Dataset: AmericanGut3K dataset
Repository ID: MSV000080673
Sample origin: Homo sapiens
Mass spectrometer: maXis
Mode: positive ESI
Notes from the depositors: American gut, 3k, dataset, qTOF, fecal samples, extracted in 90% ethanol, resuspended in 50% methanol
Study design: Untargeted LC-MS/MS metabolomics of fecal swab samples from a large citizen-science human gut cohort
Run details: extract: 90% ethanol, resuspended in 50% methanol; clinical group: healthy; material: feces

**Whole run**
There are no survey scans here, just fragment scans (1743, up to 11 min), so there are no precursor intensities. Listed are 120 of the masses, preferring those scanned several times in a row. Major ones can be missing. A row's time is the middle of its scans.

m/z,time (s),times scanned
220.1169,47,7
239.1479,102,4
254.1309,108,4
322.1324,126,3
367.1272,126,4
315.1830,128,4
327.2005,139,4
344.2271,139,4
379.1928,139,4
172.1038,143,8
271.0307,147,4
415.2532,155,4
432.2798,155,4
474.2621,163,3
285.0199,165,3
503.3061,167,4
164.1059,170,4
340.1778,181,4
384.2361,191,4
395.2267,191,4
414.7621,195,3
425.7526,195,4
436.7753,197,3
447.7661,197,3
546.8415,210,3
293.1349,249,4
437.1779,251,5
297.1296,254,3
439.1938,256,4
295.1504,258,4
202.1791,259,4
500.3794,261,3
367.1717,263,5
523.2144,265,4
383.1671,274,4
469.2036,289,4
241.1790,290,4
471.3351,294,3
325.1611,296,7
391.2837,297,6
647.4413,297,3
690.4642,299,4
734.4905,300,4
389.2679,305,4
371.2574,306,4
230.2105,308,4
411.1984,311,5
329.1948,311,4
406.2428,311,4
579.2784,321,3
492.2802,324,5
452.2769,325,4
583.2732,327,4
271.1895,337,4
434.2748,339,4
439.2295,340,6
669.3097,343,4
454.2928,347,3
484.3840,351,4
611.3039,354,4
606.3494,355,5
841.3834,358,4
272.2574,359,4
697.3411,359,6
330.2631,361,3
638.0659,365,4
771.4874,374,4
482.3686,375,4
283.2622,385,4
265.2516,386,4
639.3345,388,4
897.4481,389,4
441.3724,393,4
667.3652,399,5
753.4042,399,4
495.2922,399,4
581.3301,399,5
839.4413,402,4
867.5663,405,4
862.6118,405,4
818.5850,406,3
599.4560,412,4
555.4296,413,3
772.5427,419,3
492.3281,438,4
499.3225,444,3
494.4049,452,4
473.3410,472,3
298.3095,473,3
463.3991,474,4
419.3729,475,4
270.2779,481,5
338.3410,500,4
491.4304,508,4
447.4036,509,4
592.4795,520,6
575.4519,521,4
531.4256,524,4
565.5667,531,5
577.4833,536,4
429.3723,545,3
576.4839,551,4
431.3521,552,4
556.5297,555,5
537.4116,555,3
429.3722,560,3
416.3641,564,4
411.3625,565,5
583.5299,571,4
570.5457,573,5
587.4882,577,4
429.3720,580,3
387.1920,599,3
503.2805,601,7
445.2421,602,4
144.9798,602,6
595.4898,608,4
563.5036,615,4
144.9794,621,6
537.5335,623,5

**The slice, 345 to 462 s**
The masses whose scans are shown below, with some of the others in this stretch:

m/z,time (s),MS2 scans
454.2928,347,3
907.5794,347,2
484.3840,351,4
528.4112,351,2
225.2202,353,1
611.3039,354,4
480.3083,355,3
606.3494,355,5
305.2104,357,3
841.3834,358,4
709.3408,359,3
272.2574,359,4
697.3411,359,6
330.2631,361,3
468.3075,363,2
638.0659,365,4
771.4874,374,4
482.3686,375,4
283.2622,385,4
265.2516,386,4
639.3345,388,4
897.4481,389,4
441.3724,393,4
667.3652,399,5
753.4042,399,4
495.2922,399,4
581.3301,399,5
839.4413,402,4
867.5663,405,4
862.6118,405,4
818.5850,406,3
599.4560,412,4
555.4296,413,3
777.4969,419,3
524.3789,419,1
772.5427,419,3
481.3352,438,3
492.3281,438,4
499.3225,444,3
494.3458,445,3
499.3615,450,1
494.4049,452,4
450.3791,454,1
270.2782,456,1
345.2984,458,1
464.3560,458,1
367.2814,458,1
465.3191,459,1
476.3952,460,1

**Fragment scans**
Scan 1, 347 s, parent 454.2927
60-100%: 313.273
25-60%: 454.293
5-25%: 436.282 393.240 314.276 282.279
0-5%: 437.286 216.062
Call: Fragment formulas: 436.282 C21H43NO6P+, 393.240 C19H38O6P+, 313.273 C19H37O3+, 282.279 C18H36NO+. LPE 16:0, C21H44NO7P, [M+H]+; lysophosphatidylethanolamine by its class-specific fragments. Branching and the place of the chain on the backbone are not determined.

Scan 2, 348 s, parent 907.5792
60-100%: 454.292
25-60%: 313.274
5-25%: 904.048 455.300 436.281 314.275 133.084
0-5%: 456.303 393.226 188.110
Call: Elutes with scan 1, and together they fit one molecule, C21H44NO7P, as [M+H]+ there and [2M+H]+ here. So this ion is probably C42H89N2O14P2+.

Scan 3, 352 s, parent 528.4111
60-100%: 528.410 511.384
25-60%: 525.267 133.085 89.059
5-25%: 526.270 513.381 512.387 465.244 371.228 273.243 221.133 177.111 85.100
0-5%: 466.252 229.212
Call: Fragments: 511.384 C26H55O9+, 371.228 C16H35O9+, 273.243 C16H33O3+, 133.085 C6H13O3+, 89.059 C4H9O2+, 85.100 C6H13+. Likely formula C26H54O9 ([M+NH4]+, ion C26H58NO9+). (p = 0.99). Likely class: Organooxygen compounds.
Possible structures for C26H54O9 [M+NH4]+ (probability): 45% CCCCCCCCCCOCCOCCOCCOCCOCCOCCOCCOCCO; 5% CC(C)CCCCCCCOCCOCCOCCOCCOCCOCCOCCOCCO; 4% CCCCCC(CCC)COCCOCCOCCOCCOCCOCCOCCOCCO; 46% not listed

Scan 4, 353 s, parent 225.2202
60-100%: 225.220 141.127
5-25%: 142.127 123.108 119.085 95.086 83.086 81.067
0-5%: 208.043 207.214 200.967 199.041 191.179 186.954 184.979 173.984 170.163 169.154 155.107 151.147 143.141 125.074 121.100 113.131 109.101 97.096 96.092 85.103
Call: Peaks explained: 141.127 C9H17O+, 109.101 C8H13+, 95.086 C7H11+, 83.086 C6H11+. Best ion formula, uncertain: C15H29O+. (p = 0.62)

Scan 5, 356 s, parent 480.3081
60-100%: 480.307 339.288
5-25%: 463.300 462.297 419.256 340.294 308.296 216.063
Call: Assigned product ions: 462.297 C23H45NO6P+, 419.256 C21H40O6P+, 339.288 C21H39O3+, 216.063 C5H15NO6P+. lysophosphatidylethanolamine; LPE 18:1; C23H46NO7P; [M+H]+. Double-bond position and branching are not determined.

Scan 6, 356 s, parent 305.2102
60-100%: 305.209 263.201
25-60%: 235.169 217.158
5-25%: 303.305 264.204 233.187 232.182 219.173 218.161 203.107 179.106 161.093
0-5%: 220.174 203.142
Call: Ion formula C19H29O3+; adduct and structure open. (p = 0.98)

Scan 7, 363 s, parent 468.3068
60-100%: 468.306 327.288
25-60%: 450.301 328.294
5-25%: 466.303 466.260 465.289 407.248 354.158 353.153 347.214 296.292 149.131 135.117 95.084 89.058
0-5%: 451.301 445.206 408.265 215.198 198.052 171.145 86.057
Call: Assigned product ions: 327.288 C20H39O3+, 135.117 C10H15+. [M+H]+ of LPE 17:0, C22H46NO7P (rule-based lipid annotation). The spectrum gives chain length, not branching or attachment site.

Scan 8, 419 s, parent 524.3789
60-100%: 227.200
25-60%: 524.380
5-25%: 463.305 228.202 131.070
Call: Assigned ions: 227.200 C14H27O2+, 131.070 C6H11O3+. Likely formula C26H50O9 ([M+NH4]+, ion C26H54NO9+). (p = 0.99).
Possible structures for C26H50O9 [M+NH4]+ (probability): 10% CCCCCCCCCCCC(=O)OCCOCCOCCOCCOCCOCC(=O)OCC (in silico); 4% CCCCCCCCCCCC(=O)OCCOCCOCCOCCOCCOCCOC(C)=O; 3% CCCCCCCCCCCC(=O)OCCOCCOCCOCCOCCOCCC(=O)OC; 83% not listed

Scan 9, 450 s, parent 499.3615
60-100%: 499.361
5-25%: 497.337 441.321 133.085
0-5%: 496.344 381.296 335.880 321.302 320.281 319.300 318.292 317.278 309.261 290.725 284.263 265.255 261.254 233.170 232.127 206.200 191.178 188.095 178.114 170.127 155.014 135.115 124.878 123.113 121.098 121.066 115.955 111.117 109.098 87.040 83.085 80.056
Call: Precursor loses C6H12O6 to 319.300. By mass alone: 111.117 C8H15+, 83.085 C6H11+.

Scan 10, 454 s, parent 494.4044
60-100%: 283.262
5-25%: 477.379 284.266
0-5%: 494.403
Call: Precursor loses NH3 to 477.379. Ion formula C26H56NO7+; adduct and structure open. Much of the strong signal is not assigned to this ion.

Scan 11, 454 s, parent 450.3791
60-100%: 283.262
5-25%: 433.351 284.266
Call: Precursor loses NH3 to 433.351. Ion formula C24H52NO6+; adduct and structure open. Much of the strong signal is not assigned to this ion.

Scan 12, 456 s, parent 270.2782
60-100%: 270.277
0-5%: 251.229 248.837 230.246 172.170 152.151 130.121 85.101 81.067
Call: Assigned ions: 230.246 C14H32NO+, 172.170 C10H22NO+, 85.101 C6H13+. Best ion formula, uncertain: C17H36NO+.

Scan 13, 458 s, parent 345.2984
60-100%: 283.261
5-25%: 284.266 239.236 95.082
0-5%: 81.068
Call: [M+H]+ of C20H40O4; a weak lead is 2-(2-hydroxyethoxy)ethyl hexadecanoate, CCCCCCCCCCCCCCCC(=O)OCCOCCO or something close to it. A better scan would help confirm this. (p = 0.61)

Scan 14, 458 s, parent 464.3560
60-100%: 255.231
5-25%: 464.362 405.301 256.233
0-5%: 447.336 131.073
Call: Best ion formula, uncertain: C24H50NO7+. A better scan would help confirm this. (p = 0.70).
Possible structures for C24H46O7 [M+NH4]+ (probability): 9% CCCCCCC(O)CCCCCCCCCCC(=O)OC(CO)C1OCC(O)C1O; 7% CCCCCCCCCCCCCCCC(=O)OCCOCC(O)C1OCC(O)C1O; 84% not listed

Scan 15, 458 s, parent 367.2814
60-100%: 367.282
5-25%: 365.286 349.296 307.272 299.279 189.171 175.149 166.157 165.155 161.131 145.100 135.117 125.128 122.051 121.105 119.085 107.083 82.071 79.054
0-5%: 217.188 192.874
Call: Comes out with scan 13, and together they fit one molecule, C20H40O4, as [M+H]+ there and [M+Na]+ here. That would make the ion C20H40NaO4+.

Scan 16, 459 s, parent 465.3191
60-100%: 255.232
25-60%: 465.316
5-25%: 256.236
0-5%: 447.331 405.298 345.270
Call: Best ion formula, uncertain: C27H45O6+. A better scan would help confirm this. (p = 0.69)

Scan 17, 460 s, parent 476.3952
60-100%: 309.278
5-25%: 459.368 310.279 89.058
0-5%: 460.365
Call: Precursor loses NH3 to 459.368. Ion formula C26H54NO6+; adduct and structure open. Much of the strong signal is not assigned to this ion.

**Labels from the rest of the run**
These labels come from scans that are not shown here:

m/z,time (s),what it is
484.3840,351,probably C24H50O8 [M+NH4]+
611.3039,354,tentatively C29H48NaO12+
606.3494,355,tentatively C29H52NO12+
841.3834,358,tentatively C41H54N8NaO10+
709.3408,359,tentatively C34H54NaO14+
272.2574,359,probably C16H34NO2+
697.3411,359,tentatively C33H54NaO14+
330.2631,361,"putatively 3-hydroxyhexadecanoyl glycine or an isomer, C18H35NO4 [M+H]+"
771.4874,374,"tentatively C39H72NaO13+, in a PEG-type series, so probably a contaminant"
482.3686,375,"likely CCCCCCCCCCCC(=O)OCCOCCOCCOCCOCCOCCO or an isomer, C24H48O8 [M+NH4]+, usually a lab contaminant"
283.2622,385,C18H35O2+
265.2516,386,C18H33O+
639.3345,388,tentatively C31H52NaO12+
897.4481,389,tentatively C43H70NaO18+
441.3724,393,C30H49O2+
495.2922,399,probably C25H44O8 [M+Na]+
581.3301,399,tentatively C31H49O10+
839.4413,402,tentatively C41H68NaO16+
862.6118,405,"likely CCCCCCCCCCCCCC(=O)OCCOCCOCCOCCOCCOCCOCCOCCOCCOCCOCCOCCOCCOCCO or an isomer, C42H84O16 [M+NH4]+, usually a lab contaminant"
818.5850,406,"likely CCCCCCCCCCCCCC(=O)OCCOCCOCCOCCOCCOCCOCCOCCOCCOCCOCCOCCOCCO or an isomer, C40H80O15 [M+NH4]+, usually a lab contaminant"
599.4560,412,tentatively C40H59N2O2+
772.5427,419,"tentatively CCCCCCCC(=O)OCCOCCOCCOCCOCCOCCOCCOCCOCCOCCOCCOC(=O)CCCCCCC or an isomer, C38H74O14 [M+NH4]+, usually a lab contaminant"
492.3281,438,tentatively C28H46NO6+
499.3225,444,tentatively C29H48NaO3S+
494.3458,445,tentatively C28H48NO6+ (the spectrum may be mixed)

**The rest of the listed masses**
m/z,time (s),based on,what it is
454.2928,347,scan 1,"LPE 16:0, C21H44NO7P [M+H]+"
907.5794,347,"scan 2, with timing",probably [2M+H]+ of the molecule that gives 454.2928 (LPE 16:0)
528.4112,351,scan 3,probably C26H54O9 [M+NH4]+
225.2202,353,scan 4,tentatively C15H29O+
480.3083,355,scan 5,"LPE 18:1, C23H46NO7P [M+H]+"
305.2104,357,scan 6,C19H29O3+
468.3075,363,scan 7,"LPE 17:0, C22H46NO7P [M+H]+"
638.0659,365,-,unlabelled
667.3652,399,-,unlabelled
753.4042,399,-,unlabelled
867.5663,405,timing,"probably [M+Na]+ of the molecule that gives 862.6118 (C42H84O16), usually a lab contaminant"
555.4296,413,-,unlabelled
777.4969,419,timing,"probably [M+Na]+ of the molecule that gives 772.5427 (C38H74O14), usually a lab contaminant"
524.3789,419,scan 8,probably C26H50O9 [M+NH4]+
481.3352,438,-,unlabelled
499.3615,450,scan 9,unlabelled
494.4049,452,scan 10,probably C26H56NO7+ (the spectrum may be mixed)
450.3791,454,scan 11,probably C24H52NO6+ (the spectrum may be mixed)
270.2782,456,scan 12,tentatively C17H36NO+
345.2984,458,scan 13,"tentatively 2-(2-hydroxyethoxy)ethyl hexadecanoate or an isomer, C20H40O4 [M+H]+, usually a lab contaminant"
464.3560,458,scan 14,tentatively C24H50NO7+
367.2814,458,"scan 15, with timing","probably [M+Na]+ of the molecule that gives 345.2984 (tentatively 2-(2-hydroxyethoxy)ethyl hexadecanoate or an isomer), usually a lab contaminant"
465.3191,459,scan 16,tentatively C27H45O6+
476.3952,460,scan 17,probably C26H54NO6+ (the spectrum may be mixed)

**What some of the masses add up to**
- At 347 s, 2 masses probably come from one molecule, LPE 16:0 (C21H44NO7P): 454.2928 [M+H]+ and 907.5794 [2M+H]+.
- At 405 s, 2 masses probably come from one molecule, likely CCCCCCCCCCCCCC(=O)OCCOCCOCCOCCOCCOCCOCCOCCOCCOCCOCCOCCOCCOCCO or an isomer (C42H84O16), usually a lab contaminant: 862.6118 [M+NH4]+ and 867.5663 [M+Na]+.
- At 419 s, 2 masses probably come from one molecule, tentatively CCCCCCCC(=O)OCCOCCOCCOCCOCCOCCOCCOCCOCCOCCOCCOC(=O)CCCCCCC or an isomer (C38H74O14), usually a lab contaminant: 772.5427 [M+NH4]+ and 777.4969 [M+Na]+.
- At 458 s, 2 masses probably come from one molecule, tentatively 2-(2-hydroxyethoxy)ethyl hexadecanoate or an isomer (C20H40O4), usually a lab contaminant: 345.2984 [M+H]+ and 367.2814 [M+Na]+.